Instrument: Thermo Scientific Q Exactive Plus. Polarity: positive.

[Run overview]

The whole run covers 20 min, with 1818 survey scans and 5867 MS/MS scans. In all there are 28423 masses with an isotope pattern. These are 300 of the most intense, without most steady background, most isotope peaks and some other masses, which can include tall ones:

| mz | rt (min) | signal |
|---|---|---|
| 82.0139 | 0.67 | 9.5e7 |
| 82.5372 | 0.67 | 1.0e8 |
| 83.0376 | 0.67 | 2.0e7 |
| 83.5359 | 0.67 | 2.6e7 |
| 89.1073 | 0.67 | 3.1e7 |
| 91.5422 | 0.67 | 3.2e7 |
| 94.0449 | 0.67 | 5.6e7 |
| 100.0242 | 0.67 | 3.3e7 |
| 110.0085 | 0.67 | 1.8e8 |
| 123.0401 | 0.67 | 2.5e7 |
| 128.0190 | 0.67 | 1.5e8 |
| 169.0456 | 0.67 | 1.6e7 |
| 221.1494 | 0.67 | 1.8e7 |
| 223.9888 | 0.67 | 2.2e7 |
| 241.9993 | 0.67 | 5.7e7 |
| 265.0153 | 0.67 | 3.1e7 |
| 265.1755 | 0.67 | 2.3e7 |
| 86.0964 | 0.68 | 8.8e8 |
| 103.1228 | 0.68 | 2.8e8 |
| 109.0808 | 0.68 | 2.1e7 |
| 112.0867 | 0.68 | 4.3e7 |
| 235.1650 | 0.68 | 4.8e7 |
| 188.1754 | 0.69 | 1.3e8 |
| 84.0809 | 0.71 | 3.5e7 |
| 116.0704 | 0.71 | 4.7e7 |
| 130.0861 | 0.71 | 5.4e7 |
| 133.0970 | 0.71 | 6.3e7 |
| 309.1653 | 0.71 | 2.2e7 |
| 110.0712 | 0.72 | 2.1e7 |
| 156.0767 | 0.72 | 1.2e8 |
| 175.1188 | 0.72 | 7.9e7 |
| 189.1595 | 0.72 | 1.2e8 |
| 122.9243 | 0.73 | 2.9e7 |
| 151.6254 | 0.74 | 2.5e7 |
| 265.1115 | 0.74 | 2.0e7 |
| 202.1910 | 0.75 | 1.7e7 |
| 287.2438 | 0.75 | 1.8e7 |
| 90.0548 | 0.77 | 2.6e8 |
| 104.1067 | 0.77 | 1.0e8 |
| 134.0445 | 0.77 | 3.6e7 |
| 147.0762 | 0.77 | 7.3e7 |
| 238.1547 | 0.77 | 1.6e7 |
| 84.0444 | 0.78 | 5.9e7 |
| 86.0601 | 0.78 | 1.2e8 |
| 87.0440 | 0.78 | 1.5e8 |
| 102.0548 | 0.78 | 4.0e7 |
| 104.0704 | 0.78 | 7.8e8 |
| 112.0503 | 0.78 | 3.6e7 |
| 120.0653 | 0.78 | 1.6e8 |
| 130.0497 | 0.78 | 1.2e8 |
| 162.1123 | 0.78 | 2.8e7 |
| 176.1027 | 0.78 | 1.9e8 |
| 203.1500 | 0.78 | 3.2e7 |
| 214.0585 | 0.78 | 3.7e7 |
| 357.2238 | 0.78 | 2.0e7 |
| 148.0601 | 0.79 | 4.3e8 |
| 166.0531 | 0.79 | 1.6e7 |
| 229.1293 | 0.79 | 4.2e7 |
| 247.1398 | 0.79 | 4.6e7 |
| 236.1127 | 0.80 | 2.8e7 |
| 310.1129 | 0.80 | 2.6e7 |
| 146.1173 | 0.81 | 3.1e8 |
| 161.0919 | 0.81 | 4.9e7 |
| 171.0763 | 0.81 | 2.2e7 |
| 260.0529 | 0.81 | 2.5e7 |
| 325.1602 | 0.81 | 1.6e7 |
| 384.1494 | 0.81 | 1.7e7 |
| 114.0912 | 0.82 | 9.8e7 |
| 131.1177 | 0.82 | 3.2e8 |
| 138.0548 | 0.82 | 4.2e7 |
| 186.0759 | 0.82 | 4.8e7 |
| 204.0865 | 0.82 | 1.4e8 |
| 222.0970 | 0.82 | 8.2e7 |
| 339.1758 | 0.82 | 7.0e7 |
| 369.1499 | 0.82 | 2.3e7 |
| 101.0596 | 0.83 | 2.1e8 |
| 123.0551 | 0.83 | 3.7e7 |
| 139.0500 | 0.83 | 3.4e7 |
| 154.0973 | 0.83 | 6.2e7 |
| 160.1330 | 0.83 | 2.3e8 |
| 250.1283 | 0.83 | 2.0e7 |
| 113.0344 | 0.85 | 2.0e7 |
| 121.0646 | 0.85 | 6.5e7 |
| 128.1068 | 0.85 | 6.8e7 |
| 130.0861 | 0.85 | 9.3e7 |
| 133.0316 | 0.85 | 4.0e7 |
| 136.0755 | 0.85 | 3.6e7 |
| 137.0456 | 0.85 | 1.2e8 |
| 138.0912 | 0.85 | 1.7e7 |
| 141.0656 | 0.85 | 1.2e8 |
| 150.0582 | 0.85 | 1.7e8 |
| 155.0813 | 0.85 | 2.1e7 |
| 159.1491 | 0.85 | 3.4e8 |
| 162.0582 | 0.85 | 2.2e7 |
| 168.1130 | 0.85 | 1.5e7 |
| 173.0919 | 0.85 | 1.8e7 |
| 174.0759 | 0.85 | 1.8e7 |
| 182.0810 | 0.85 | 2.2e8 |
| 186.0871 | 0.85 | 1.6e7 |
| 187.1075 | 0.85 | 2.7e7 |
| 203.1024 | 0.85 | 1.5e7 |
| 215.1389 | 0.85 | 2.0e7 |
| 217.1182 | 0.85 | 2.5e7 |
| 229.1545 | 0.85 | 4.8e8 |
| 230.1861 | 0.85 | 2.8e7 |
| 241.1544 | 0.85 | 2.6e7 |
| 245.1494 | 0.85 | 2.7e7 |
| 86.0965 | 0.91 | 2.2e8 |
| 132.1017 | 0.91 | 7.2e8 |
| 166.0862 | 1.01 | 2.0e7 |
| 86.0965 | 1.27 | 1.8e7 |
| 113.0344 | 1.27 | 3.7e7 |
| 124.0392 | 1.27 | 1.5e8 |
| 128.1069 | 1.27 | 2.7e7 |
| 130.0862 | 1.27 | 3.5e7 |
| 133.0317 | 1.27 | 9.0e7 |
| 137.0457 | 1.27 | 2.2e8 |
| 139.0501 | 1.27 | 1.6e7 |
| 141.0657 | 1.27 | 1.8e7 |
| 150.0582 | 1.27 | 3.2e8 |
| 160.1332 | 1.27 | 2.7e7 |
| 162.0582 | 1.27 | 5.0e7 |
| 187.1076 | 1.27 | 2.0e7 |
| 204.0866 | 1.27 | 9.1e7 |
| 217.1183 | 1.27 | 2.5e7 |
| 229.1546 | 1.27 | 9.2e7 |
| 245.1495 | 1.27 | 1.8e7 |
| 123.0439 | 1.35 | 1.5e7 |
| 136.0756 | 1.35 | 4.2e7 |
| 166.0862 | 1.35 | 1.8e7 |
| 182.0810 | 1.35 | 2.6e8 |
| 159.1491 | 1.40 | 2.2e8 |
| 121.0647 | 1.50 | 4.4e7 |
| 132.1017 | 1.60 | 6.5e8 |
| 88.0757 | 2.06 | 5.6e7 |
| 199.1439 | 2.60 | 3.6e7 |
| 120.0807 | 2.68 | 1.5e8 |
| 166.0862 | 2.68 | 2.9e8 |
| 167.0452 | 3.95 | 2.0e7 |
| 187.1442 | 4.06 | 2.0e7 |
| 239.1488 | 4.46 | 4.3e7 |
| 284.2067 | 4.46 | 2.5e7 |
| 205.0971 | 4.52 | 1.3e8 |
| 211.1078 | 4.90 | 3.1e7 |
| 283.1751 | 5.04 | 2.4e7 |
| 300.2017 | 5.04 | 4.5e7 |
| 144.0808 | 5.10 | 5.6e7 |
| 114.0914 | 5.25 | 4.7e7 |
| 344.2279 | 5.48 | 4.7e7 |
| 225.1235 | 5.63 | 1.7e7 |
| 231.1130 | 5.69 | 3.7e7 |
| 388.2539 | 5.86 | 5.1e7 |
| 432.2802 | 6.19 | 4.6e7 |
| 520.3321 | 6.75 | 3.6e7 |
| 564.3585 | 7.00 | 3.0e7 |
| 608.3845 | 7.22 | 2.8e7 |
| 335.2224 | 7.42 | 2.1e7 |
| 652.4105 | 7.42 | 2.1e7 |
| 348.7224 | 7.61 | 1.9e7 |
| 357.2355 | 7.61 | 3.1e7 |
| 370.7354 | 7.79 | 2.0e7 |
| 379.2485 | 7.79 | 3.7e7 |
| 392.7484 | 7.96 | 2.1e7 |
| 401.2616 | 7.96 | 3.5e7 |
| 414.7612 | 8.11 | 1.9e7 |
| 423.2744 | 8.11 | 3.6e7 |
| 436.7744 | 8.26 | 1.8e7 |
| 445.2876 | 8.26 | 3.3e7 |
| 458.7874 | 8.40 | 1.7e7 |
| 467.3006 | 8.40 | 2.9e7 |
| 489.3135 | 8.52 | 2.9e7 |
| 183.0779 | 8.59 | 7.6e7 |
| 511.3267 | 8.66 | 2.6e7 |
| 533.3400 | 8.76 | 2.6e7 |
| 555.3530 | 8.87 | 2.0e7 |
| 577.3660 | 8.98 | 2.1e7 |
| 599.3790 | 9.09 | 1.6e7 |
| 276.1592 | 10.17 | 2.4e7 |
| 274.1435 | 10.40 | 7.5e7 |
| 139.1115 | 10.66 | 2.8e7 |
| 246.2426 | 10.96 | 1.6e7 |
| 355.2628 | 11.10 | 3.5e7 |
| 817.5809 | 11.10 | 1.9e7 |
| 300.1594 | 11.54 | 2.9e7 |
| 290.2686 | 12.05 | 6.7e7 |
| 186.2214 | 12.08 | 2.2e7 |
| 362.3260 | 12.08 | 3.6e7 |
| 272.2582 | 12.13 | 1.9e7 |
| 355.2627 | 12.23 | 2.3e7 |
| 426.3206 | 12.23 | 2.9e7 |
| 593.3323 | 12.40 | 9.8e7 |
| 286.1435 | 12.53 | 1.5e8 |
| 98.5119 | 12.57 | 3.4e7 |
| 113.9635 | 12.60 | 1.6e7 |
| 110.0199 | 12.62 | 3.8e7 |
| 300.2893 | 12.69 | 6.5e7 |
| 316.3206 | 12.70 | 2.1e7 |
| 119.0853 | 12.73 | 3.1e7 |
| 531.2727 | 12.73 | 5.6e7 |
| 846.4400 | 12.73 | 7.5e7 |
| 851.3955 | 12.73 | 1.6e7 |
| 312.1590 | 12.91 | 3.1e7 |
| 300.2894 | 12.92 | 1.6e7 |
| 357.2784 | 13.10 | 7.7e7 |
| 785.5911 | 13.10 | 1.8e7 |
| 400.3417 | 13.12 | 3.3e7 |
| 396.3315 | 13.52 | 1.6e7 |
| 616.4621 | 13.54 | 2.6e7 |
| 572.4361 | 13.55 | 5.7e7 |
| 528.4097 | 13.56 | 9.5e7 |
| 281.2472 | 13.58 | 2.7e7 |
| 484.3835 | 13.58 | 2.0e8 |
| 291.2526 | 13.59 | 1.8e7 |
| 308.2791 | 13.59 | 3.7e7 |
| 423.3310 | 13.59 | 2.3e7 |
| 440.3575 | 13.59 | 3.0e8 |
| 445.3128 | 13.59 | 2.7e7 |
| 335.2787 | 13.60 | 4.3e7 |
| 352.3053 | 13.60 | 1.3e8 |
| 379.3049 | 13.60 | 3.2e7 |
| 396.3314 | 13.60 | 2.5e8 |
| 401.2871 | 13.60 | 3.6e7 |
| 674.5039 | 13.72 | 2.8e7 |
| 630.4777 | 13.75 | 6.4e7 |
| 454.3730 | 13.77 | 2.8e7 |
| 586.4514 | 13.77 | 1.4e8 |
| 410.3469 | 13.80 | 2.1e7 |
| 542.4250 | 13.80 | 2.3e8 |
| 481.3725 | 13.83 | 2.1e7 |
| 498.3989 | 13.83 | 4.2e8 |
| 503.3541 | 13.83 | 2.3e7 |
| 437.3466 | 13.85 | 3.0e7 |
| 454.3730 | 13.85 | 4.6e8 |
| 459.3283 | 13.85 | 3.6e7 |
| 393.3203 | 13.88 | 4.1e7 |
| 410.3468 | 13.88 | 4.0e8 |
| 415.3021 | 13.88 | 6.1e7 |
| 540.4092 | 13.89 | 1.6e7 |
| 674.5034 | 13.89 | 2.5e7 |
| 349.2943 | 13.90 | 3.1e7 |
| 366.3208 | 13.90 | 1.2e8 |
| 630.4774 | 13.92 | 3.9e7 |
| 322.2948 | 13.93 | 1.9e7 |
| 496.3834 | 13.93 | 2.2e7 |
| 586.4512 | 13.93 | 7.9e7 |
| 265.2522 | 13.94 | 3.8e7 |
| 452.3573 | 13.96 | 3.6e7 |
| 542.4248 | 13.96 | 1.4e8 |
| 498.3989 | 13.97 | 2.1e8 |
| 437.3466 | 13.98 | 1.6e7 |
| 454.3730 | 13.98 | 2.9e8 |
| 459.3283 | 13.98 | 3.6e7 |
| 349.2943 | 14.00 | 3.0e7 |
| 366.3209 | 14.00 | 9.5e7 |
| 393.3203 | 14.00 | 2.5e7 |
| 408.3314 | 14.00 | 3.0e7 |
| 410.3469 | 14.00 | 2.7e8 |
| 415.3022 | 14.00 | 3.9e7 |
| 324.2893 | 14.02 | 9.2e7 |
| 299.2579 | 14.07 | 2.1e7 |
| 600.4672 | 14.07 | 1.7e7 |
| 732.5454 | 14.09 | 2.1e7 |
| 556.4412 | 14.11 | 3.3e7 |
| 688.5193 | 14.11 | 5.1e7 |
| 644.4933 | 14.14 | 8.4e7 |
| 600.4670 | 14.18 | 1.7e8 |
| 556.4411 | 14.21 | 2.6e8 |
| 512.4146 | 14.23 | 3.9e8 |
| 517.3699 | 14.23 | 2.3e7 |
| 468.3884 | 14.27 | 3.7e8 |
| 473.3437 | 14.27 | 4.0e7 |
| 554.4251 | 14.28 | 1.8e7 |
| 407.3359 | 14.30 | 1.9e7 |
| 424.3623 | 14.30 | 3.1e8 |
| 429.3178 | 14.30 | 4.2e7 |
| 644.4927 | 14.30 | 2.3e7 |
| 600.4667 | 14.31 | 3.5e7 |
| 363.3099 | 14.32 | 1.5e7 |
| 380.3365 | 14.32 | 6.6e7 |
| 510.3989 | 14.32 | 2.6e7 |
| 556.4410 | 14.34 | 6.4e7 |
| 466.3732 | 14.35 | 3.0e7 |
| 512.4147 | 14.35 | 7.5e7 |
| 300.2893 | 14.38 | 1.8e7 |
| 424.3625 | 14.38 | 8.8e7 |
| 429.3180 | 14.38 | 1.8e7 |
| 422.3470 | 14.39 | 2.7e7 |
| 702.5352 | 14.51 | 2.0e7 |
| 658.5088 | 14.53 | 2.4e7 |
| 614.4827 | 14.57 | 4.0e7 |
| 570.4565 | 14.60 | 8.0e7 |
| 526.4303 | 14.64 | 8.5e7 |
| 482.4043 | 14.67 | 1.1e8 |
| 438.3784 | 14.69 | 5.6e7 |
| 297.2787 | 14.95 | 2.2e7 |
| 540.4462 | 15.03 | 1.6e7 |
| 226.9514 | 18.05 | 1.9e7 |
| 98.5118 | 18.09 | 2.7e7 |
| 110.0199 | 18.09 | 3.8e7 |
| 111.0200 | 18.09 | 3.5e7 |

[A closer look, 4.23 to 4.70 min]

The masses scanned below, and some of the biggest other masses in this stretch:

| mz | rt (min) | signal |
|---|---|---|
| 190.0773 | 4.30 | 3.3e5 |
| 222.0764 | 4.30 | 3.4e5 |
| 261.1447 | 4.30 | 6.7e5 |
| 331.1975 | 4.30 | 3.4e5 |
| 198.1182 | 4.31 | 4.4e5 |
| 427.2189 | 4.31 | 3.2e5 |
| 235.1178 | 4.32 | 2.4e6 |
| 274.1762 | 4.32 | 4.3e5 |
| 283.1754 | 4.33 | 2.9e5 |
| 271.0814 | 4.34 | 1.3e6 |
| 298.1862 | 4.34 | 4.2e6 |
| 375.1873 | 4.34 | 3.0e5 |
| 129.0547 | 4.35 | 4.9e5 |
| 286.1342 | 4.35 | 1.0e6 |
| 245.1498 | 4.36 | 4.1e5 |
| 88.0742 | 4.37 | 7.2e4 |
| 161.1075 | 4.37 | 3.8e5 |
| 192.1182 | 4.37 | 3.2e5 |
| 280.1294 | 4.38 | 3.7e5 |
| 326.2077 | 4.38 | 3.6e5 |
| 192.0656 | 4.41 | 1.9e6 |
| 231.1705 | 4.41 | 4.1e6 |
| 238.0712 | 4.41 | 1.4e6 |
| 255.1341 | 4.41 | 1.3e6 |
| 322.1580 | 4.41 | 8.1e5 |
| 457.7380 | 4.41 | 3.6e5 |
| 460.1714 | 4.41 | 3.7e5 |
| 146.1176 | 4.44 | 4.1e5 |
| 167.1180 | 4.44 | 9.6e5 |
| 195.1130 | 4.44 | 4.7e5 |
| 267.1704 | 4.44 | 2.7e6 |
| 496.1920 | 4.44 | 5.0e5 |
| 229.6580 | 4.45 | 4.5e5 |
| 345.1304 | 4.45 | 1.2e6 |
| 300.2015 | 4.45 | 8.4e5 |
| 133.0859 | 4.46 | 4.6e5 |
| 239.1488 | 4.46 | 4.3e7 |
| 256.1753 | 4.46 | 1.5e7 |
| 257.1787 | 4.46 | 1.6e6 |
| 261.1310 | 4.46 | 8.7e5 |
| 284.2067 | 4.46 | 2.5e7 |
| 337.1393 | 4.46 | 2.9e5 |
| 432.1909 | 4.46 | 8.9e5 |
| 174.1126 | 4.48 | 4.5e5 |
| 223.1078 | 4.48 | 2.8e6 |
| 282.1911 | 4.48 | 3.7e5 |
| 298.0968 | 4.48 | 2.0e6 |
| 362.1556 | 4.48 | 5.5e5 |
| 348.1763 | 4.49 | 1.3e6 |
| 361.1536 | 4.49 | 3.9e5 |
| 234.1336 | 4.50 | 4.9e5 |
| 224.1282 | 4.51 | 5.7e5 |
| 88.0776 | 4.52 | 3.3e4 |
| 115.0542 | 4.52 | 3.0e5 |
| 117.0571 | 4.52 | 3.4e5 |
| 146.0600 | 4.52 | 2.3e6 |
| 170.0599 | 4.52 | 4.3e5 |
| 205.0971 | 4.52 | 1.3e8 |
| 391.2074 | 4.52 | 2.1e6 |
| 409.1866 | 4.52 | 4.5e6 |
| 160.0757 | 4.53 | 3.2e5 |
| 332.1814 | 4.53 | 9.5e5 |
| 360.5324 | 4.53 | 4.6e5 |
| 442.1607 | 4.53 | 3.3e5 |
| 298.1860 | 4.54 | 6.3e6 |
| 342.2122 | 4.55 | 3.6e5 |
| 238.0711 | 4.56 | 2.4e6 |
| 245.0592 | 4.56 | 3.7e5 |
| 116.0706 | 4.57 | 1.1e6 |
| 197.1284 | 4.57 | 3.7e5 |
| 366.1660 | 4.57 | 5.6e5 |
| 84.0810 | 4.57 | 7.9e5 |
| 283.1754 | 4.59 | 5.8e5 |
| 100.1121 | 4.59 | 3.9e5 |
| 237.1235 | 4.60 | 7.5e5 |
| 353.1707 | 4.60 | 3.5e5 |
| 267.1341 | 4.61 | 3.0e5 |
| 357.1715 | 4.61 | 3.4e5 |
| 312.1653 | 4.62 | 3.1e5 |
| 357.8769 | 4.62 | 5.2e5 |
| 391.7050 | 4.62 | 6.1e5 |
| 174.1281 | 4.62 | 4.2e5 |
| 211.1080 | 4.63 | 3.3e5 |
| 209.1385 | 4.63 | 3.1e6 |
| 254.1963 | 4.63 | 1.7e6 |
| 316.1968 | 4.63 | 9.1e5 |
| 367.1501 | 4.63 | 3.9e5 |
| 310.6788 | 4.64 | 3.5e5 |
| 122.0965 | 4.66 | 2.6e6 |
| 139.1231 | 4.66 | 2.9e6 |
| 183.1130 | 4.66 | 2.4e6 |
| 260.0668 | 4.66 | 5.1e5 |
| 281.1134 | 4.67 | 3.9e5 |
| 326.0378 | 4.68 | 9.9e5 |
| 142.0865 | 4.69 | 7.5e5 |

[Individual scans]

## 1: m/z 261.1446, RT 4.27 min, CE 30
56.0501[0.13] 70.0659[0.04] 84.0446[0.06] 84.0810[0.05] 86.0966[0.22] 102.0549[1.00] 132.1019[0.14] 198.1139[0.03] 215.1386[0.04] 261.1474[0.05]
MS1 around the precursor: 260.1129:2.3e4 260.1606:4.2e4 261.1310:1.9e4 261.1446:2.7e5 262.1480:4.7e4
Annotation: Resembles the [M+H]+ spectrum of Thr-Ile (CCC(C)C(NC(=O)C(N)C(C)O)C(=O)O, m/z 233.1496); the precursor differs by +CO. 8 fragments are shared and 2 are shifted. That gives C11H20N2O5 ([M+H]+). Treat the relationship as a lead only.
Fragment ions: 56.0501 = C3H6N+ | 70.0659 = C4H8N+ | 84.0446 = C4H6NO+ | 84.0810 = C5H10N+ | 86.0966 = C5H12N+ | 102.0549 = C4H8NO2+ | 132.1019 = C6H14NO2+ | 215.1386 = C10H19N2O3+ loss of CH2O2 | 261.1474 = C11H21N2O5+ (precursor)

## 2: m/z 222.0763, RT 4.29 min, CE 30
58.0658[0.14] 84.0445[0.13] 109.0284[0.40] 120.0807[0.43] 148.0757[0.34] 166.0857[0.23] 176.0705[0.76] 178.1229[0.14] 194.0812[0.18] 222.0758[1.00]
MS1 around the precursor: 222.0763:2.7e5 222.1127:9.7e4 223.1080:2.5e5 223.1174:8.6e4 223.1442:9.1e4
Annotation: Ion C11H12NO4+, likely [M+H]+ of C11H11NO4; structure open. Estimated probability 0.76.
Fragment ions: 58.0658 = C3H8N+ | 84.0445 = C4H6NO+ | 109.0284 = C6H5O2+ | 120.0807 = C8H10N+ | 148.0757 = C9H10NO+ loss of C2H2O3 | 166.0857 = C9H12NO2+ loss of C2O2 | 176.0705 = C10H10NO2+ loss of CH2O2 | 194.0812 = C10H12NO3+ loss of CO | 222.0758 = C11H12NO4+ (precursor)
Ranked candidates for C11H11NO4 [M+H]+: 1-(4-hydroxyphenyl)-5-oxopyrrolidine-2-carboxylic acid, O=C(O)C1CCC(=O)N1c1ccc(O)cc1: 10% | other: 90%

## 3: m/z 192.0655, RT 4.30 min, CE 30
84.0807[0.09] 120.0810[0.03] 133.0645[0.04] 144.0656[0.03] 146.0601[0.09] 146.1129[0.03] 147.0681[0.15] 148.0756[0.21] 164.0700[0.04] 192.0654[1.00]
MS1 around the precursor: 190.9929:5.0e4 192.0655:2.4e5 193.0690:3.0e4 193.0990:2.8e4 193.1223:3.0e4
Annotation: Ion formula C10H10NO3+; adduct and structure open. Estimated probability 1.00.
Fragment ions: 120.0810 = C8H10N+ loss of C2O3 | 133.0645 = C9H9O+ loss of CHNO2 | 146.0601 = C9H8NO+ loss of CH2O2 | 147.0681 = C9H9NO+• | 148.0756 = C9H10NO+ loss of CO2 | 164.0700 = C9H10NO2+ loss of CO | 192.0654 = C10H10NO3+ (precursor)

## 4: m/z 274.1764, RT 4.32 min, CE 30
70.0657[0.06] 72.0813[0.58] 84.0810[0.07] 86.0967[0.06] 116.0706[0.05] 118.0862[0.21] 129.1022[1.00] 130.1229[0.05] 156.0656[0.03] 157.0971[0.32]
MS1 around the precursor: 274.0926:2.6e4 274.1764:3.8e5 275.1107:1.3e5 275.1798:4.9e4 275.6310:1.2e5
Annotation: Ion C12H24N3O4+, likely [M+H]+ of C12H23N3O4; structure open. Estimated probability 0.99.
Fragment ions: 70.0657 = C4H8N+ | 72.0813 = C4H10N+ | 84.0810 = C5H10N+ | 86.0967 = C5H12N+ | 116.0706 = C5H10NO2+ | 118.0862 = C5H12NO2+ | 129.1022 = C6H13N2O+ | 130.1229 = C7H16NO+ | 157.0971 = C7H13N2O2+
Ranked candidates for C12H23N3O4 [M+H]+: Gly-Val-Val, CC(C)C(NC(=O)C(NC(=O)CN)C(C)C)C(=O)O: 45% | Val-Gly-Val, CC(C)C(N)C(=O)NCC(=O)NC(C(=O)O)C(C)C: 5% | other: 50%

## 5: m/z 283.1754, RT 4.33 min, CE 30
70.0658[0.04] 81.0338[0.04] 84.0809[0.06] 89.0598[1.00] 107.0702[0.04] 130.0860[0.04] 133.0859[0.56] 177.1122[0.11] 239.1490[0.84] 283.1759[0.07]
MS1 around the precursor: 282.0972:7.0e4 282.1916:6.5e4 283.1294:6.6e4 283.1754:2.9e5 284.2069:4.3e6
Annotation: Likely Hexaethylene glycol, OCCOCCOCCOCCOCCOCCO (C12H26O7, [M+H]+). Estimated probability 0.88.
Fragment ions: 81.0338 = C5H5O+ | 89.0598 = C4H9O2+ from *CCOCCO | 133.0859 = C6H13O3+ from *CCOCCOCCO | 177.1122 = C8H17O4+ from *CCOCCOCCOCCO | 239.1490 = C10H23O6+ loss of C2H4O | 283.1759 = C12H27O7+ (precursor)
Ranked candidates for C12H26O7 [M+H]+: Hexaethylene glycol, OCCOCCOCCOCCOCCOCCO: 88% | other: 12%

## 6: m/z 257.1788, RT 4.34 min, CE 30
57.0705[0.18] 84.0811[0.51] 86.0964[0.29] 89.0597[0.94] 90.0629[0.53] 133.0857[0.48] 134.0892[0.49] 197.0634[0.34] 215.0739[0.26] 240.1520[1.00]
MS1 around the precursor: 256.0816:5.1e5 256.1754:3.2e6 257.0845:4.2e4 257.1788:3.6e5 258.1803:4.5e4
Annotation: Ion formula C10H26NO6+; adduct and structure open. What was isolated is the M+1 isotope of that ion.

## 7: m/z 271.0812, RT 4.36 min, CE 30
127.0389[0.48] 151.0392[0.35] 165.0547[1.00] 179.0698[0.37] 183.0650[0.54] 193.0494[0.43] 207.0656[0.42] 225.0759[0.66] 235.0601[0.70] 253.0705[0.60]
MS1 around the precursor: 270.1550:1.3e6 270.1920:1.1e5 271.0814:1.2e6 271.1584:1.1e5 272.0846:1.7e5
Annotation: Ion C12H15O7+; neutral C12H14O7, RDBE 6; structure open.
Fragment ions: 127.0389 = C6H7O3+ | 151.0392 = C8H7O3+ | 165.0547 = C9H9O3+ | 179.0698 = C10H11O3+ loss of C2H4O4 | 183.0650 = C9H11O4+ loss of C3H4O3 | 193.0494 = C10H9O4+ loss of C2H6O3 | 207.0656 = C11H11O4+ loss of CH2O2 + H2O | 225.0759 = C11H13O5+ loss of CH2O2 | 235.0601 = C12H11O5+ loss of 2 H2O | 253.0705 = C12H13O6+ loss of H2O

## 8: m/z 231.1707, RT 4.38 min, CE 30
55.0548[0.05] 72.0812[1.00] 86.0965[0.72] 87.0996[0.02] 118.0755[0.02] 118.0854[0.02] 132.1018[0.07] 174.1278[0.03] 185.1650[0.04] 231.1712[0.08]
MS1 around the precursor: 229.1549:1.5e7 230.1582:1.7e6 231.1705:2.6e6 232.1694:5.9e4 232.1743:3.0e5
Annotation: [M+H]+ of ValylIsoleucine (C11H22N2O3); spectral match. CCC(C)C(NC(=O)C(N)C(C)C)C(=O)O Isomers are not excluded.
Fragment ions: 55.0548 = C4H7+ | 72.0812 = C4H10N+ | 86.0965 = C5H12N+ | 132.1018 = C6H14NO2+ loss of C5H9NO | 185.1650 = C10H21N2O+ loss of CH2O2 | 231.1712 = C11H23N2O3+ (precursor)

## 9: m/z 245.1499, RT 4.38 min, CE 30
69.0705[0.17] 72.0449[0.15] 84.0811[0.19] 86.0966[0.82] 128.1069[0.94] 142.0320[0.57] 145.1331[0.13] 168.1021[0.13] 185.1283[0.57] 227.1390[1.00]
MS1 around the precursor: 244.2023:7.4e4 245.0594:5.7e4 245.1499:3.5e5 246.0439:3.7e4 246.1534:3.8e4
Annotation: Ion C11H21N2O4+, likely [M+H]+ of C11H20N2O4; structure open. Estimated probability 0.96. Likely class: Fatty Acyls.
Fragment ions: 69.0705 = C5H9+ | 72.0449 = C3H6NO+ | 84.0811 = C5H10N+ | 86.0966 = C5H12N+ | 128.1069 = C7H14NO+ | 145.1331 = C7H17N2O+ | 168.1021 = C9H14NO2+ loss of C2H7NO2 | 185.1283 = C9H17N2O2+ loss of C2H4O2 | 227.1390 = C11H19N2O3+ loss of H2O
Ranked candidates for C11H20N2O4 [M+H]+: CC(=O)NCCCCCNC(=O)CCC(=O)O (in silico): 22% | other: 78%

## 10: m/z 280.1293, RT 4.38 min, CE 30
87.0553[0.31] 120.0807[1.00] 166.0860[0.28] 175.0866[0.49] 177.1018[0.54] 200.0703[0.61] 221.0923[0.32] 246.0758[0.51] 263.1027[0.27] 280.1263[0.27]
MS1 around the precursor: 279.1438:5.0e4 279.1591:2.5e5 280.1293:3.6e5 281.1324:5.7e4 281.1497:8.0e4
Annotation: Neutral formula C13H17N3O4 ([M+H]+); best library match asparaginyl-phenylalanine, SMILES NC(=O)CC(N)C(=O)NC(Cc1ccccc1)C(=O)O. A positional isomer or stereoisomer could give the same spectrum.
Fragment ions: 87.0553 = C3H7N2O+ | 120.0807 = C8H10N+ phenylalanine immonium | 166.0860 = C9H12NO2+ from *NC(Cc1ccccc1)C(=O)O | 175.0866 = C10H11N2O+ | 177.1018 = C10H13N2O+ | 200.0703 = C12H10NO2+ | 221.0923 = C11H13N2O3+ from *C(N)C(=O)NC(Cc1ccccc1)C(=O)O | 263.1027 = C13H15N2O4+ loss of NH3 | 280.1263 = C13H18N3O4+ (precursor)

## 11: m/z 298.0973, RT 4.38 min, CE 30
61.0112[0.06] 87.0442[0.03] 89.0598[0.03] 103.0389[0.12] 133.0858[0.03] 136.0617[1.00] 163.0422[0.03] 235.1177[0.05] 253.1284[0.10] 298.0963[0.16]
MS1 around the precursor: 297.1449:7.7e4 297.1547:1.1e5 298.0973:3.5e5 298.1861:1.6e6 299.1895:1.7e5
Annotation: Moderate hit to 5'-methylthioadenosine, CSCC1OC(n2cnc3c(N)ncnc32)C(O)C1O; C11H15N5O3S as [M+H]+. The formula is firmer than the structure.
Fragment ions: 61.0112 = C2H5S+ | 136.0617 = C5H6N5+ | 163.0422 = C6H11O3S+ | 298.0963 = C11H16N5O3S+ (precursor)

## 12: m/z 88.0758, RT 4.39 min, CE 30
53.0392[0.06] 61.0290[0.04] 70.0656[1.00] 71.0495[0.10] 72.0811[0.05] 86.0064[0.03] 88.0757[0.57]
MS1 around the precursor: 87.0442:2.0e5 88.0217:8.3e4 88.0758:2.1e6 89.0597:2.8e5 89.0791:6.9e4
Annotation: Ion C4H10NO+, likely [M+H]+ of C4H9NO; structure open. Estimated probability 0.95.
Fragment ions: 53.0392 = C4H5+ loss of H2O + NH3 | 70.0656 = C4H8N+ loss of H2O | 71.0495 = C4H7O+ loss of NH3 | 88.0757 = C4H10NO+ (precursor)
Ranked candidates for C4H9NO [M+H]+: 3-iminobutan-2-ol, CC(=N)C(C)O: 13% | 4-iminobutan-2-ol, CC(O)CC=N: 8% | 4-iminobutan-1-ol, N=CCCCO: 5% | other: 74%

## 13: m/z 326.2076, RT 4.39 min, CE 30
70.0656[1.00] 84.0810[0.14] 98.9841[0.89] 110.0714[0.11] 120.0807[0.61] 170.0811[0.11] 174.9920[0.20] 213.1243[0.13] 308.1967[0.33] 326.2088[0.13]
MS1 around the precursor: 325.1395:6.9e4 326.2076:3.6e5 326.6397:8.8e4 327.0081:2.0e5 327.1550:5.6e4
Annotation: Ion C16H28N3O4+, likely [M+H]+ of C16H27N3O4; structure open. Estimated probability 0.94. Likely class: Polypeptides.
Fragment ions: 70.0656 = C4H8N+ | 84.0810 = C5H10N+ | 110.0714 = C5H8N3+ | 120.0807 = C8H10N+ | 170.0811 = C8H12NO3+ | 213.1243 = C10H17N2O3+ | 308.1967 = C16H26N3O3+ loss of H2O | 326.2088 = C16H28N3O4+ (precursor)
Ranked candidates for C16H27N3O4 [M+H]+: Ile-Pro-Pro, CCC(C)C(N)C(=O)N1CCCC1C(=O)N1CCCC1C(=O)O: 24% | Leu-Pro-Pro, CC(C)CC(N)C(=O)N1CCCC1C(=O)N1CCCC1C(=O)O: 18% | other: 58%

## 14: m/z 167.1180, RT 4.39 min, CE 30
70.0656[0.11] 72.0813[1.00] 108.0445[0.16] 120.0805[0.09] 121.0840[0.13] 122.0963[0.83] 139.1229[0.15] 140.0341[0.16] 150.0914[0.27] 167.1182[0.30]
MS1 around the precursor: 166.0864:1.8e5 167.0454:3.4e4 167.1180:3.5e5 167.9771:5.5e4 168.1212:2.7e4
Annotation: Ion formula C9H15N2O+; adduct and structure open. Possibly formed in the source. Estimated probability 0.98.
Fragment ions: 70.0656 = C4H8N+ loss of C5H7NO | 72.0813 = C4H10N+ loss of C5H5NO | 108.0445 = C6H6NO+ loss of C3H9N | 120.0805 = C8H10N+ loss of CH5NO | 122.0963 = C8H12N+ loss of CH3NO | 139.1229 = C8H15N2+ loss of CO | 150.0914 = C9H12NO+ loss of NH3 | 167.1182 = C9H15N2O+ (precursor)

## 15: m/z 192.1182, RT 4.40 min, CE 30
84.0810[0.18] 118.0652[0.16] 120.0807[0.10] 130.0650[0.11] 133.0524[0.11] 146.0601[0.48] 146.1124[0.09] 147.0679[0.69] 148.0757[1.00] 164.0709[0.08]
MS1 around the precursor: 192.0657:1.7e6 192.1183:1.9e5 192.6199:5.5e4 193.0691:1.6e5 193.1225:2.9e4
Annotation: By mass alone: 84.0810 C5H10N+. Commonly read as 84.0810 (lysine or pipecolate immonium), though other structures fit. The spectrum may be mixed.

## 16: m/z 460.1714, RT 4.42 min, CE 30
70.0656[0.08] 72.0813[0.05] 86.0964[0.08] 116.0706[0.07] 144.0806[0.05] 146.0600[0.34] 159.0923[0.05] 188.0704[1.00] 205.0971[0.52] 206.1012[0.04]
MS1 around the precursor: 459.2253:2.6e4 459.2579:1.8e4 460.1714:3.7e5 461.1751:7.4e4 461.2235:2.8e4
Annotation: Candidate ion formulas, none certain: C22H26N3O8+, score 0.85. Top candidate: [M+H]+ of C22H25N3O8. If C22H26N3O8+: peaks explained: 205.0971 C11H13N2O2+, 188.0704 C11H10NO2+, 159.0923 C10H11N2+, 146.0600 C9H8NO+, 144.0806 C10H10N+, 116.0706 C5H10NO2+, 86.0964 C5H12N+, 72.0813 C4H10N+, 70.0656 C4H8N+.

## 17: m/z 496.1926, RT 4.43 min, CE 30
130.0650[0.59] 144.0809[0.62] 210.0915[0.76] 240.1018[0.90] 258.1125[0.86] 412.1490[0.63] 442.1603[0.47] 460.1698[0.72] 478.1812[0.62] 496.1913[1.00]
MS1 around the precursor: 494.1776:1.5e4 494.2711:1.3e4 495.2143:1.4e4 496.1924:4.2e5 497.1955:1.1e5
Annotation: Ion C22H30N3O10+, likely [M+H]+ of C22H29N3O10; structure open. Estimated probability 0.94. Likely class: Carboxylic acids and derivatives.
Fragment ions: 130.0650 = C9H8N+ | 144.0809 = C10H10N+ | 210.0915 = C14H12NO+ | 240.1018 = C15H14NO2+ | 258.1125 = C15H16NO3+ | 412.1490 = C21H22N3O6+ | 442.1603 = C22H24N3O7+ loss of 3 H2O | 460.1698 = C22H26N3O8+ loss of 2 H2O | 478.1812 = C22H28N3O9+ loss of H2O | 496.1913 = C22H30N3O10+ (precursor)

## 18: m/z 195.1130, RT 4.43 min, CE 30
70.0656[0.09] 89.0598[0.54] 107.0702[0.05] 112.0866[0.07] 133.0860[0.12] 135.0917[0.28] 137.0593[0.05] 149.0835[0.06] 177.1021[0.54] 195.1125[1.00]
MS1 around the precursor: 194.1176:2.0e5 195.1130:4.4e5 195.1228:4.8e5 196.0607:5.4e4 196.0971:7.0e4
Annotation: Ion formula C10H15N2O2+; adduct and structure open. Estimated probability 0.99.
Fragment ions: 70.0656 = C4H8N+ | 135.0917 = C8H11N2+ loss of C2H4O2 | 137.0593 = C8H9O2+ loss of C2H6N2 | 149.0835 = C9H11NO+• | 177.1021 = C10H13N2O+ loss of H2O | 195.1125 = C10H15N2O2+ (precursor)

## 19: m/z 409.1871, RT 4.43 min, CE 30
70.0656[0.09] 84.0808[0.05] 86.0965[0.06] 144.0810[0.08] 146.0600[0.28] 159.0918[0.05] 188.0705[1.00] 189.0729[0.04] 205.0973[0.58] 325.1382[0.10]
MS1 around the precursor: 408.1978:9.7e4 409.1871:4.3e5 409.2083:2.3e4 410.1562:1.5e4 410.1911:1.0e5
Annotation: Ion formula C22H25N4O4+; adduct and structure open. Estimated probability 0.99. Likely class: Indoles and derivatives.
Fragment ions: 70.0656 = C4H8N+ | 84.0808 = C5H10N+ | 86.0965 = C5H12N+ | 144.0810 = C10H10N+ | 146.0600 = C9H8NO+ | 159.0918 = C10H11N2+ | 188.0705 = C11H10NO2+ | 205.0973 = C11H13N2O2+

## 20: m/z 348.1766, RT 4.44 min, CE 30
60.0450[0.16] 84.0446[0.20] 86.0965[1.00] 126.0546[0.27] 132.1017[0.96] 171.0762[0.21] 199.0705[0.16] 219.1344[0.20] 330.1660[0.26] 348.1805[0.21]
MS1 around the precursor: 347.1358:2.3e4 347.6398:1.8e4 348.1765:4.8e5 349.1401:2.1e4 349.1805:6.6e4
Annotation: Tentatively Ser-Glu-Ile, CCC(C)C(NC(=O)C(CCC(=O)O)NC(=O)C(N)CO)C(=O)O or a related isomer (C14H25N3O7, [M+H]+). Estimated probability 0.50.
Fragment ions: 60.0450 = C2H6NO+ | 84.0446 = C4H6NO+ | 86.0965 = C5H12N+ | 126.0546 = C6H8NO2+ | 132.1017 = C6H14NO2+ | 171.0762 = C7H11N2O3+ | 199.0705 = C8H11N2O4+ | 219.1344 = C9H19N2O4+ | 330.1660 = C14H24N3O6+ loss of H2O | 348.1805 = C14H26N3O7+ (precursor)
Ranked candidates for C14H25N3O7 [M+H]+: Ser-Glu-Ile, CCC(C)C(NC(=O)C(CCC(=O)O)NC(=O)C(N)CO)C(=O)O: 11% | Ser-Glu-Leu, CC(C)CC(NC(=O)C(CCC(=O)O)NC(=O)C(N)CO)C(=O)O: 11% | other: 78%

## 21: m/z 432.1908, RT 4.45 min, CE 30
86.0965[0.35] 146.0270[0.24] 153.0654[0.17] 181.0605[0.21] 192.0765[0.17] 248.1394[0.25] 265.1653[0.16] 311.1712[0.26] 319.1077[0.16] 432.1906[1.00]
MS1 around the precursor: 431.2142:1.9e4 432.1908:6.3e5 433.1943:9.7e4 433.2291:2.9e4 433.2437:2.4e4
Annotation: Tentative composition C17H30N5O6S+. Estimated probability 0.54.
Fragment ions: 86.0965 = C5H12N+ | 146.0270 = C5H8NO2S+ | 153.0654 = C7H9N2O2+ | 181.0605 = C8H9N2O3+ | 192.0765 = C9H10N3O2+ | 248.1394 = C13H18N3O2+ | 311.1712 = C14H23N4O4+ | 319.1077 = C11H19N4O5S+ | 432.1906 = C17H30N5O6S+ (precursor)

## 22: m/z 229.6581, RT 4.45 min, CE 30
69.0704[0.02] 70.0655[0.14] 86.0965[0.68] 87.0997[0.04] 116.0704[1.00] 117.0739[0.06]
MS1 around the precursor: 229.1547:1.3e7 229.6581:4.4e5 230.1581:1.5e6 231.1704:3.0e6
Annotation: No confident match or formula. The spectrum may be mixed.

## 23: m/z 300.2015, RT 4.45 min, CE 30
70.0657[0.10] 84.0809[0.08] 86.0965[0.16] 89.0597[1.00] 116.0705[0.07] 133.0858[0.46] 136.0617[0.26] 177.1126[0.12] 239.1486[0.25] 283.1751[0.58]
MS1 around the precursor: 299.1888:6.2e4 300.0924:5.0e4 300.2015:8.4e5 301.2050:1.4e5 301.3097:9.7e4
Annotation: [M+NH4]+ of C12H26O7: Hexaethylene glycol, OCCOCCOCCOCCOCCOCCO. Estimated probability 0.91.
Fragment ions: 89.0597 = C4H9O2+ from *CCOCCO | 133.0858 = C6H13O3+ from *CCOCCOCCO | 239.1486 = C10H23O6+ from *OCCOCCOCCOCCOCCO | 283.1751 = C12H27O7+ loss of NH3
Ranked candidates for C12H26O7 [M+NH4]+: Hexaethylene glycol, OCCOCCOCCOCCOCCOCCO: 91% | other: 9%

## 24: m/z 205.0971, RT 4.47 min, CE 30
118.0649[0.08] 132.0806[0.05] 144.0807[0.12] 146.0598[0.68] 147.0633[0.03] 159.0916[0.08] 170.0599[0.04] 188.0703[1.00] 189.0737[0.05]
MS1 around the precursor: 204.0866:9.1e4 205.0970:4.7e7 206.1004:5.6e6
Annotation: C11H12N2O2, seen as [M+H]+. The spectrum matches Tryptophan, C(N)(Cc1c[nH]c2ccccc12)C(=O)O (MSI level 2). Could also be O=C(O)CNCc1c[nH]c2ccccc12.
Fragment ions: 118.0649 = C8H8N+ loss of C3H5NO2 | 132.0806 = C9H10N+ loss of C2H3NO2 | 144.0807 = C10H10N+ loss of CH3NO2 | 146.0598 = C9H8NO+ loss of C2H5NO | 159.0916 = C10H11N2+ loss of CH2O2 | 170.0599 = C11H8NO+ loss of H2O + NH3 | 188.0703 = C11H10NO2+ loss of NH3

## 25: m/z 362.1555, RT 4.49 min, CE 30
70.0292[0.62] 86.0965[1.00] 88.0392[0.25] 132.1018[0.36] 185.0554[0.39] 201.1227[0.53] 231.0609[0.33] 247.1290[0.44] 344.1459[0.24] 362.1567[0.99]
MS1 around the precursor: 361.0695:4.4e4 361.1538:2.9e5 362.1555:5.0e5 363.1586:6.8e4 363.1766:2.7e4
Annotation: Ion C14H24N3O8+, likely [M+H]+ of C14H23N3O8; structure open. Estimated probability 0.98.
Fragment ions: 70.0292 = C3H4NO+ | 86.0965 = C5H12N+ | 88.0392 = C3H6NO2+ | 132.1018 = C6H14NO2+ | 185.0554 = C7H9N2O4+ | 201.1227 = C9H17N2O3+ | 231.0609 = C8H11N2O6+ | 247.1290 = C10H19N2O5+ | 344.1459 = C14H22N3O7+ loss of H2O | 362.1567 = C14H24N3O8+ (precursor)
Ranked candidates for C14H23N3O8 [M+H]+: Asp-Asp-Ile, CCC(C)C(NC(=O)C(CC(=O)O)NC(=O)C(N)CC(=O)O)C(=O)O: 12% | Asp-Asp-Leu, CC(C)CC(NC(=O)C(CC(=O)O)NC(=O)C(N)CC(=O)O)C(=O)O: 11% | other: 77%

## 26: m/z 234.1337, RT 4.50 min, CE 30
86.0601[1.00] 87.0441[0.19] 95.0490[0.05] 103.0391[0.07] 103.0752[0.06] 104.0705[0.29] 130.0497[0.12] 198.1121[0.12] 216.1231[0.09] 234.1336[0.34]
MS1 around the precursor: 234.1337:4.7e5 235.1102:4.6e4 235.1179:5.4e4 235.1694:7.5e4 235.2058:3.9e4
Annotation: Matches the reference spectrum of Hopantenic acid. Formula C10H19NO5, ion [M+H]+, structure CC(C)(CO)C(O)C(=O)NCCCC(=O)O. Class: Organic acids and derivatives / Carboxylic acids and derivatives.
Fragment ions: 86.0601 = C4H8NO+ | 87.0441 = C4H7O2+ from *CCCC(=O)O | 95.0490 = C6H7O+ | 103.0752 = C5H11O2+ from *C(O)C(C)(C)CO | 104.0705 = C4H10NO2+ from *NCCCC(=O)O | 130.0497 = C5H8NO3+ from *C(=O)NCCCC(=O)O | 198.1121 = C10H16NO3+ loss of 2 H2O | 216.1231 = C10H18NO4+ loss of H2O | 234.1336 = C10H20NO5+ (precursor)

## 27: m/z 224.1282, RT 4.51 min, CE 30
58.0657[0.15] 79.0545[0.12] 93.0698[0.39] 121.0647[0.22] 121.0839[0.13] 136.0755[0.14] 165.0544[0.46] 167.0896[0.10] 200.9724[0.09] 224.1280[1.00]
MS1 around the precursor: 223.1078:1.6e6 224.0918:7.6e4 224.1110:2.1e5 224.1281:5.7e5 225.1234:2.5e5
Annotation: Ion formula C12H18NO3+; adduct and structure open. Estimated probability 1.00.
Fragment ions: 58.0657 = C3H8N+ | 79.0545 = C6H7+ | 93.0698 = C7H9+ | 121.0647 = C8H9O+ | 136.0755 = C8H10NO+ loss of C4H8O2 | 165.0544 = C9H9O3+ loss of C3H9N | 224.1280 = C12H18NO3+ (precursor)

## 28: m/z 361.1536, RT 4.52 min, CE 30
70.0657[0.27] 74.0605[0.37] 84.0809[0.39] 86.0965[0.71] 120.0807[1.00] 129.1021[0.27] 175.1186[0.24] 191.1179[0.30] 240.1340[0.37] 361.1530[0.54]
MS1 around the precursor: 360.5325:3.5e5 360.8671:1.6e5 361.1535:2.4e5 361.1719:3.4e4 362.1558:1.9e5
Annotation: By mass alone: 129.1021 C6H13N2O+, 120.0807 C8H10N+, 86.0965 C5H12N+, 84.0809 C5H10N+, 74.0605 C3H8NO+, 70.0657 C4H8N+. Commonly read as 120.0807 (phenylalanine immonium), 86.0965 (leucine or isoleucine immonium), 84.0809 (lysine or pipecolate immonium), though other structures fit. The spectrum may be mixed.

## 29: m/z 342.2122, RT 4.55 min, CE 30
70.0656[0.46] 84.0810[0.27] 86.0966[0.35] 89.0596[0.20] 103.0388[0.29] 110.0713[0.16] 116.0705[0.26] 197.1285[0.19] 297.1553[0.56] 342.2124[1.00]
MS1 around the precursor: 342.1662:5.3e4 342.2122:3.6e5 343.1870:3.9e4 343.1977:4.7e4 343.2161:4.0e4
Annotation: Ion formula C14H32NO8+; adduct and structure open. Estimated probability 0.94.
Fragment ions: 89.0596 = C4H9O2+ | 103.0388 = C4H7O3+ | 297.1553 = C12H25O8+ loss of C2H7N | 342.2124 = C14H32NO8+ (precursor)

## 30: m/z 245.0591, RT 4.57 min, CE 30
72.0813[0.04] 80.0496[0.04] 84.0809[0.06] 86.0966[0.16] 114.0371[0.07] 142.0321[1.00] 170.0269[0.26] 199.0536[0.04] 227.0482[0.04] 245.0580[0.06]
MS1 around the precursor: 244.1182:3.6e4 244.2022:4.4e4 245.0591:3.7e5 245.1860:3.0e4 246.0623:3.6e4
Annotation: Ion C9H13N2O4S+, likely [M+H]+ of C9H12N2O4S; structure open. Estimated probability 0.96. Likely class: Carboxylic acids and derivatives.
Fragment ions: 80.0496 = C5H6N+ | 84.0809 = C5H10N+ | 114.0371 = C5H8NS+ | 142.0321 = C6H8NOS+ | 170.0269 = C7H8NO2S+ loss of C2H5NO2 | 245.0580 = C9H13N2O4S+ (precursor)
Ranked candidates for C9H12N2O4S [M+H]+: O=C(O)CNC(=O)C1CSC2CCC(=O)N21 (in silico): 13% | Cc1sc(=O)n(CC(=O)NCC(=O)O)c1C: 6% | other: 81%

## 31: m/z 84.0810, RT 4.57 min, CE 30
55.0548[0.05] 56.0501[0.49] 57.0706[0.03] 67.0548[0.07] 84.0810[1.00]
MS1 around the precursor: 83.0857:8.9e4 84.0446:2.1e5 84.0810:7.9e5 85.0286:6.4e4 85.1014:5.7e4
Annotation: Ion formula C5H10N+; adduct and structure open. Estimated probability 1.00.
Fragment ions: 55.0548 = C4H7+ loss of CH3N | 56.0501 = C3H6N+ loss of C2H4 | 57.0706 = C4H9+ loss of HCN | 67.0548 = C5H7+ loss of NH3 | 84.0810 = C5H10N+ (precursor)
Ranked candidates: Prolinol, OCC1CCCN1 as [M+H-H2O]+: 21% | piperidin-3-ol, OC1CCCNC1 as [M+H-H2O]+: 10% | Tetrahydropyridine, C1=CNCCC1 as [M+H]+: 5% | other: 64%

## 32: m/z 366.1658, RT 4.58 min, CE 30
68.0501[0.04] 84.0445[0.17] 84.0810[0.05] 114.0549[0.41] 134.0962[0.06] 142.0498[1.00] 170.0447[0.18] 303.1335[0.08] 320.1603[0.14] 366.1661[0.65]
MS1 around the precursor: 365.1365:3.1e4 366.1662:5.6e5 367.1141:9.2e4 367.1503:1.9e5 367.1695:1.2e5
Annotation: Ion C17H24N3O6+; neutral C17H23N3O6, RDBE 8; structure open.
Fragment ions: 84.0445 = C4H6NO+ | 84.0810 = C5H10N+ | 114.0549 = C5H8NO2+ | 134.0962 = C9H12N+ | 142.0498 = C6H8NO3+ | 170.0447 = C7H8NO4+ | 303.1335 = C16H19N2O4+ loss of CH5NO2 | 320.1603 = C16H22N3O4+ loss of CH2O2 | 366.1661 = C17H24N3O6+ (precursor)

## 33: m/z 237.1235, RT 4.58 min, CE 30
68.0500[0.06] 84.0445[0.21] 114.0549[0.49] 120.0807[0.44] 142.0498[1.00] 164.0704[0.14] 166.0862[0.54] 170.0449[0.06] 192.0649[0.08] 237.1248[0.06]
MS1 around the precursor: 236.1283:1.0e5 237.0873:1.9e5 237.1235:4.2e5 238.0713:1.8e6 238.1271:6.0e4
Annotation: Ion formula C12H17N2O3+; adduct and structure open. Estimated probability 1.00. Likely class: Carboxylic acids and derivatives.
Fragment ions: 68.0500 = C4H6N+ | 84.0445 = C4H6NO+ | 114.0549 = C5H8NO2+ | 120.0807 = C8H10N+ | 142.0498 = C6H8NO3+ loss of C6H9N | 164.0704 = C9H10NO2+ loss of C3H7NO | 166.0862 = C9H12NO2+ loss of C3H5NO | 192.0649 = C10H10NO3+ loss of C2H7N | 237.1248 = C12H17N2O3+ (precursor)

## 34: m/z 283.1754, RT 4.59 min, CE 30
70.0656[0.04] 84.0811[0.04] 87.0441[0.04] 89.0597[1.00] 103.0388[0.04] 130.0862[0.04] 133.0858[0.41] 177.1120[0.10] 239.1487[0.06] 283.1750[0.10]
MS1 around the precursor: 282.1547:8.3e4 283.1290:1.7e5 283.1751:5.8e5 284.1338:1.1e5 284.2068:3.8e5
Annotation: [M+H]+ of C12H26O7. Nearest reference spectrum Hexaethylene glycol, OCCOCCOCCOCCOCCOCCO; the fit is partial, so an isomer is as likely.
Fragment ions: 87.0441 = C4H7O2+ | 89.0597 = C4H9O2+ | 133.0858 = C6H13O3+ | 177.1120 = C8H17O4+ | 239.1487 = C10H23O6+ loss of C2H4O | 283.1750 = C12H27O7+ (precursor)

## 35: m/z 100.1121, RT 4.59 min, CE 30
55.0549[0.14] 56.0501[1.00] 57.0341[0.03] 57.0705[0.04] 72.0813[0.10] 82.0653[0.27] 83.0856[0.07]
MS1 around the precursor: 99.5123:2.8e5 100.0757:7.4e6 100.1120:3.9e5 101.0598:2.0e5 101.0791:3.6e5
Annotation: Ion C6H14N+, likely [M+H]+ of C6H13N; structure open. Estimated probability 1.00.
Fragment ions: 55.0549 = C4H7+ loss of C2H7N | 56.0501 = C3H6N+ loss of C3H8 | 72.0813 = C4H10N+ loss of C2H4 | 83.0856 = C6H11+ loss of NH3
Ranked candidates for C6H13N [M+H]+: Cyclohexylamine, NC1CCCCC1: 21% | 4-Methylpiperidine, CC1CCNCC1: 8% | Hexamethyleneimine, C1CCCNCC1: 3% | other: 68%

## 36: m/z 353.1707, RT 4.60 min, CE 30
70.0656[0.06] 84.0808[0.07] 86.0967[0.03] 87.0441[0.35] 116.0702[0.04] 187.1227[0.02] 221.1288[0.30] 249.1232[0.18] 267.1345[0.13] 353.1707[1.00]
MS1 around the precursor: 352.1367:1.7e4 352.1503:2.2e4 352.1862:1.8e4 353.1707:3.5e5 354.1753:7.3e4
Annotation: Tentative composition C17H25N2O6+. Estimated probability 0.77.
Fragment ions: 70.0656 = C4H8N+ | 84.0808 = C5H10N+ | 86.0967 = C5H12N+ | 87.0441 = C4H7O2+ | 116.0702 = C5H10NO2+ | 187.1227 = C12H15N2+ | 221.1288 = C12H17N2O2+ | 249.1232 = C13H17N2O3+ | 267.1345 = C13H19N2O4+ loss of C4H6O2 | 353.1707 = C17H25N2O6+ (precursor)
Ranked candidates for C17H24N2O6 [M+H]+: COc1ccc(NC(C)=O)cc1N(CCOC(C)=O)CCOC(C)=O: 29% | CCC(=O)Nc1ccc(O)c(N(CCOC(C)=O)CCOC(C)=O)c1 (in silico): 4% | CC(=O)OCCN(CCOC(C)=O)c1cccc(NC(=O)CCO)c1 (in silico): 3% | CCC(=O)Nc1cc(O)cc(N(CCOC(C)=O)CCOC(C)=O)c1 (in silico): 3% | other: 61%

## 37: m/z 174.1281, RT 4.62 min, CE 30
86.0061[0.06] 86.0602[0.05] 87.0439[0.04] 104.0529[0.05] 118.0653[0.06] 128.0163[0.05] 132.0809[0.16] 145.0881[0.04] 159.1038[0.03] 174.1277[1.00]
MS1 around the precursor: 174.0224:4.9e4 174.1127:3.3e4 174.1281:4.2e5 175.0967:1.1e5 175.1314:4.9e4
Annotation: Ion formula C12H16N+; adduct and structure open. Estimated probability 0.98.
Fragment ions: 118.0653 = C8H8N+ loss of C4H8 | 132.0809 = C9H10N+ loss of C3H6 | 145.0881 = C10H11N+• | 159.1038 = C11H13N+• | 174.1277 = C12H16N+ (precursor)
Ranked candidates for C12H15N [M+H]+: 2,2,4-Trimethyl-1,2-dihydroquinoline, CC1=CC(C)(C)Nc2ccccc21: 23% | other: 77%

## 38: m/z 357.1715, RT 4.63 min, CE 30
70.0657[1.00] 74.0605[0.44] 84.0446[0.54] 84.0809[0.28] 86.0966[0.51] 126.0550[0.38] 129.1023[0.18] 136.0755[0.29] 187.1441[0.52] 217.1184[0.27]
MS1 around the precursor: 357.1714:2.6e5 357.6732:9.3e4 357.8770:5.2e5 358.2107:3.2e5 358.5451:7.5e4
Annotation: By mass alone: 136.0755 C8H10NO+, 129.1023 C6H13N2O+, 126.0550 C6H8NO2+, 86.0966 C5H12N+, 84.0809 C5H10N+, 84.0446 C4H6NO+, 74.0605 C3H8NO+, 70.0657 C4H8N+. Commonly read as 136.0755 (tyrosine immonium), 86.0966 (leucine or isoleucine immonium), 84.0809 (lysine or pipecolate immonium), though other structures fit. The spectrum may be mixed.

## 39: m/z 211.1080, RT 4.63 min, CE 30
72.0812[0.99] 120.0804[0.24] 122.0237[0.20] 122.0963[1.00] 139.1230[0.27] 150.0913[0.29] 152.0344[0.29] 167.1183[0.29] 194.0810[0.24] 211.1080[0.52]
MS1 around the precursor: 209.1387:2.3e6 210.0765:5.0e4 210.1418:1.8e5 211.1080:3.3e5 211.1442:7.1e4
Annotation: Ion formula C10H15N2O3+; adduct and structure open. Estimated probability 0.99.
Fragment ions: 72.0812 = C4H10N+ | 120.0804 = C8H10N+ loss of C2H5NO3 | 122.0237 = C6H4NO2+ loss of C4H11NO | 122.0963 = C8H12N+ loss of C2H3NO3 | 139.1230 = C8H15N2+ loss of C2O3 | 150.0913 = C9H12NO+ loss of CH3NO2 | 152.0344 = C7H6NO3+ loss of C3H9N | 167.1183 = C9H15N2O+ loss of CO2 | 194.0810 = C10H12NO3+ loss of NH3 | 211.1080 = C10H15N2O3+ (precursor)

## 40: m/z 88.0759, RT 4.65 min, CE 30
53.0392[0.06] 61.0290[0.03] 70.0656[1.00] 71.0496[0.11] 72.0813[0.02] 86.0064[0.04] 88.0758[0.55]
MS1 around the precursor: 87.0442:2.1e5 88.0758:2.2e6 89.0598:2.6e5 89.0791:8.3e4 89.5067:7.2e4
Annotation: Ion C4H10NO+, likely [M+H]+ of C4H9NO; structure open. Estimated probability 0.95.
Fragment ions: 53.0392 = C4H5+ loss of H2O + NH3 | 70.0656 = C4H8N+ loss of H2O | 71.0496 = C4H7O+ loss of NH3 | 88.0758 = C4H10NO+ (precursor)
Ranked candidates for C4H9NO [M+H]+: 3-iminobutan-2-ol, CC(=N)C(C)O: 13% | 4-iminobutan-2-ol, CC(O)CC=N: 8% | 4-iminobutan-1-ol, N=CCCCO: 5% | other: 74%

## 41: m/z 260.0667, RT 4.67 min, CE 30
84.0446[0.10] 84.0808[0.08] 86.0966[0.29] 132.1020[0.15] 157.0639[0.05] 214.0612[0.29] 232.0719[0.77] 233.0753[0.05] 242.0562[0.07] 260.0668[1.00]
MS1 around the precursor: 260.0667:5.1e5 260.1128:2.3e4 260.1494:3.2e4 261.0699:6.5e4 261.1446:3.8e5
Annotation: Precursor loses CO to 232.0719, CH2O2 to 214.0612. By mass alone: 132.1020 C6H14NO2+, 86.0966 C5H12N+, 84.0808 C5H10N+, 84.0446 C4H6NO+. Commonly read as 86.0966 (leucine or isoleucine immonium), though other structures fit.

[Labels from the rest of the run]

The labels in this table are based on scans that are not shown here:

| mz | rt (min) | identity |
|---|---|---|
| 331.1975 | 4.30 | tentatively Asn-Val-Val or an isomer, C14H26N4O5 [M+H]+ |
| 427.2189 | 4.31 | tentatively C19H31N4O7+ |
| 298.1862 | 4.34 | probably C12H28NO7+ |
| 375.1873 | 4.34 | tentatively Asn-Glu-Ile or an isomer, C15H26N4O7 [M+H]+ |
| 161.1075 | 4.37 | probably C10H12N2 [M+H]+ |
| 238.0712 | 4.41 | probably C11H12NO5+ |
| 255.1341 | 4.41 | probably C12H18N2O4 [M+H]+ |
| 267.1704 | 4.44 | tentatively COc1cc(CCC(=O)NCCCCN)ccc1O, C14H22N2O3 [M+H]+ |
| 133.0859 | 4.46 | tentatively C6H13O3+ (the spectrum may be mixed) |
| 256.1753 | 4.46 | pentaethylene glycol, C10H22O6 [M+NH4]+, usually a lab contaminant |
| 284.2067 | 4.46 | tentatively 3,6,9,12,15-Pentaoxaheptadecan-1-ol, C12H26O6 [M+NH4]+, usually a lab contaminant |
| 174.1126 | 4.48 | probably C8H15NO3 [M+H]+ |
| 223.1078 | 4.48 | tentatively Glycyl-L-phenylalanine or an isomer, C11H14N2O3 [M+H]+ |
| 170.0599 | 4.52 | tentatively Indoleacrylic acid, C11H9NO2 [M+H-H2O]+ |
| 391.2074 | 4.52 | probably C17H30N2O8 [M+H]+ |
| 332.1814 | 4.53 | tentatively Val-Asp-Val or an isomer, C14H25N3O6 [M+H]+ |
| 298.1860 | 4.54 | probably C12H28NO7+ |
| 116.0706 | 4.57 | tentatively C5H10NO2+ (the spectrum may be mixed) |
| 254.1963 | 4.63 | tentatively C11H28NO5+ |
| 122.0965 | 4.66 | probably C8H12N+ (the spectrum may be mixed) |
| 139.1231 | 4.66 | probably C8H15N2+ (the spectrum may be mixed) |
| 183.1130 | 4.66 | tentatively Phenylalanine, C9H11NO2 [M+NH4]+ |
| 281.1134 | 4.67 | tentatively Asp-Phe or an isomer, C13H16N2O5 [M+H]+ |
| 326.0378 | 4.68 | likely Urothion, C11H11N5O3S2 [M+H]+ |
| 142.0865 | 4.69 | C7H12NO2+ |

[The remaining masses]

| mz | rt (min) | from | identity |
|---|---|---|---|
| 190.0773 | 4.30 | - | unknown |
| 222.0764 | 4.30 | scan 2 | probably C11H11NO4 [M+H]+ |
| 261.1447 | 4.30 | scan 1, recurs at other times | probably C11H20N2O5 [M+H]+ (perhaps background, or a peak's tail) |
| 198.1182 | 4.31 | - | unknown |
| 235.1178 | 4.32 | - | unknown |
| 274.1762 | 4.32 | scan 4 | probably C12H23N3O4 [M+H]+ |
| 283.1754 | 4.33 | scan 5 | likely Hexaethylene glycol, C12H26O7 [M+H]+, usually a lab contaminant |
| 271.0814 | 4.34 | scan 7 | C12H15O7+ |
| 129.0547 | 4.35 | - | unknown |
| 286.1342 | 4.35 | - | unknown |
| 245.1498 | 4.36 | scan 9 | probably C11H20N2O4 [M+H]+ |
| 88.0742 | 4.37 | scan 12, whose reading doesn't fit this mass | unknown |
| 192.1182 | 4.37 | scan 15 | unknown |
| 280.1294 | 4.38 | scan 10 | putatively asparaginyl-phenylalanine, C13H17N3O4 [M+H]+ |
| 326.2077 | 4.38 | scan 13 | probably C16H27N3O4 [M+H]+ |
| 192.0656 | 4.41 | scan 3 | C10H10NO3+ |
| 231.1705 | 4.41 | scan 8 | putatively ValylIsoleucine or an isomer, C11H22N2O3 [M+H]+ |
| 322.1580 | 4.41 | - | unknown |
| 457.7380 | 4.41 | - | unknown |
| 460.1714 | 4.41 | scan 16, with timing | probably an in-source fragment of the molecule that gives 496.1920 (C22H29N3O10) |
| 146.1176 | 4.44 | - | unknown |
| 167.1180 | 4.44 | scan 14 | C9H15N2O+ |
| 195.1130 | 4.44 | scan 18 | C10H15N2O2+ |
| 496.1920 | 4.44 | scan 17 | probably C22H29N3O10 [M+H]+ |
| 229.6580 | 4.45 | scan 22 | unknown |
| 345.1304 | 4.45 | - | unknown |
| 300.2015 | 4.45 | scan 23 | Hexaethylene glycol, C12H26O7 [M+NH4]+, usually a lab contaminant |
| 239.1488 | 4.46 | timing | probably [M+H]+ of the molecule that gives 256.1753 (pentaethylene glycol), usually a lab contaminant |
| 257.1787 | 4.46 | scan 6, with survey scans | probably an isotope peak of 256.1753 |
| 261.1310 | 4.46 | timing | probably [M+Na]+ of the molecule that gives 256.1753 (pentaethylene glycol), usually a lab contaminant |
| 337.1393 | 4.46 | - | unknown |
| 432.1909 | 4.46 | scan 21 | tentatively C17H30N5O6S+ |
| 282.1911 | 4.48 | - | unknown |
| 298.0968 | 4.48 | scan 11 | tentatively 5'-methylthioadenosine or an isomer, C11H15N5O3S [M+H]+ |
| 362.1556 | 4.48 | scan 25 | probably C14H23N3O8 [M+H]+ |
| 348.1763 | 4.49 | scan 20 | tentatively Ser-Glu-Ile or an isomer, C14H25N3O7 [M+H]+ |
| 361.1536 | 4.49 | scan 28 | unknown |
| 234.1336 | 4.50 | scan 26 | putatively Hopantenic acid, C10H19NO5 [M+H]+ |
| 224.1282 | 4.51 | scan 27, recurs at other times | C12H18NO3+ (perhaps background, or a peak's tail) |
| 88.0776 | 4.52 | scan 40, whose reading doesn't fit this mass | unknown |
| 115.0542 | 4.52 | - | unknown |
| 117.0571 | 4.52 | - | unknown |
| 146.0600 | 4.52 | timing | probably an in-source fragment of the molecule that gives 205.0971 (putatively Tryptophan or an isomer) |
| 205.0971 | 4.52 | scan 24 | putatively Tryptophan or an isomer, C11H12N2O2 [M+H]+ |
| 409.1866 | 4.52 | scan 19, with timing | probably [2M+H]+ of the molecule that gives 205.0971 (putatively Tryptophan or an isomer) |
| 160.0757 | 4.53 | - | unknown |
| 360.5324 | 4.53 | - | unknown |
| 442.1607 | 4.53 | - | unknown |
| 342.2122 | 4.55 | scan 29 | C14H32NO8+ |
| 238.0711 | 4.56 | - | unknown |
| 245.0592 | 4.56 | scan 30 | probably C9H12N2O4S [M+H]+ |
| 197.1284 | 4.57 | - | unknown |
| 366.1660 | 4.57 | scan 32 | C17H24N3O6+ |
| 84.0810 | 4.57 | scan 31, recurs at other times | C5H10N+ (perhaps background, or a peak's tail) |
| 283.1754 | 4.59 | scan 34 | tentatively Hexaethylene glycol or an isomer, C12H26O7 [M+H]+, usually a lab contaminant |
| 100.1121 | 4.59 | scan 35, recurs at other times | probably C6H13N [M+H]+ (perhaps background, or a peak's tail) |
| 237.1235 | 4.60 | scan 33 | C12H17N2O3+ |
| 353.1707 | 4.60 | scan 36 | tentatively C17H25N2O6+ |
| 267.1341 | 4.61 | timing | probably an in-source fragment of the molecule that gives 353.1707 (tentatively C17H25N2O6+) |
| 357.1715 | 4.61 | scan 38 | unknown |
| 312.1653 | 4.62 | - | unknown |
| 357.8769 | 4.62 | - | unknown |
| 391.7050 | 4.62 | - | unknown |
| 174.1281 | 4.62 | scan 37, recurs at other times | C12H16N+ (perhaps background, or a peak's tail) |
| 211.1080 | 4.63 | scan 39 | C10H15N2O3+ |
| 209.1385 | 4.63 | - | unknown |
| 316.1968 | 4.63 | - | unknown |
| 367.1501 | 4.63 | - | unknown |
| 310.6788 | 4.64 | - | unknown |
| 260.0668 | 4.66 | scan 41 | unknown |

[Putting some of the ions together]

- At 4.44 min, 2 masses probably come from one molecule, C22H29N3O10: 496.1920 [M+H]+ and 460.1714 fragment.
- At 4.46 min, 3 masses probably come from one molecule, pentaethylene glycol (C10H22O6), usually a lab contaminant: 256.1753 [M+NH4]+, 239.1488 [M+H]+ and 261.1310 [M+Na]+.
- At 4.52 min, 3 masses probably come from one molecule, putatively Tryptophan or an isomer (C11H12N2O2): 205.0971 [M+H]+, 409.1866 [2M+H]+ and 146.0600 fragment.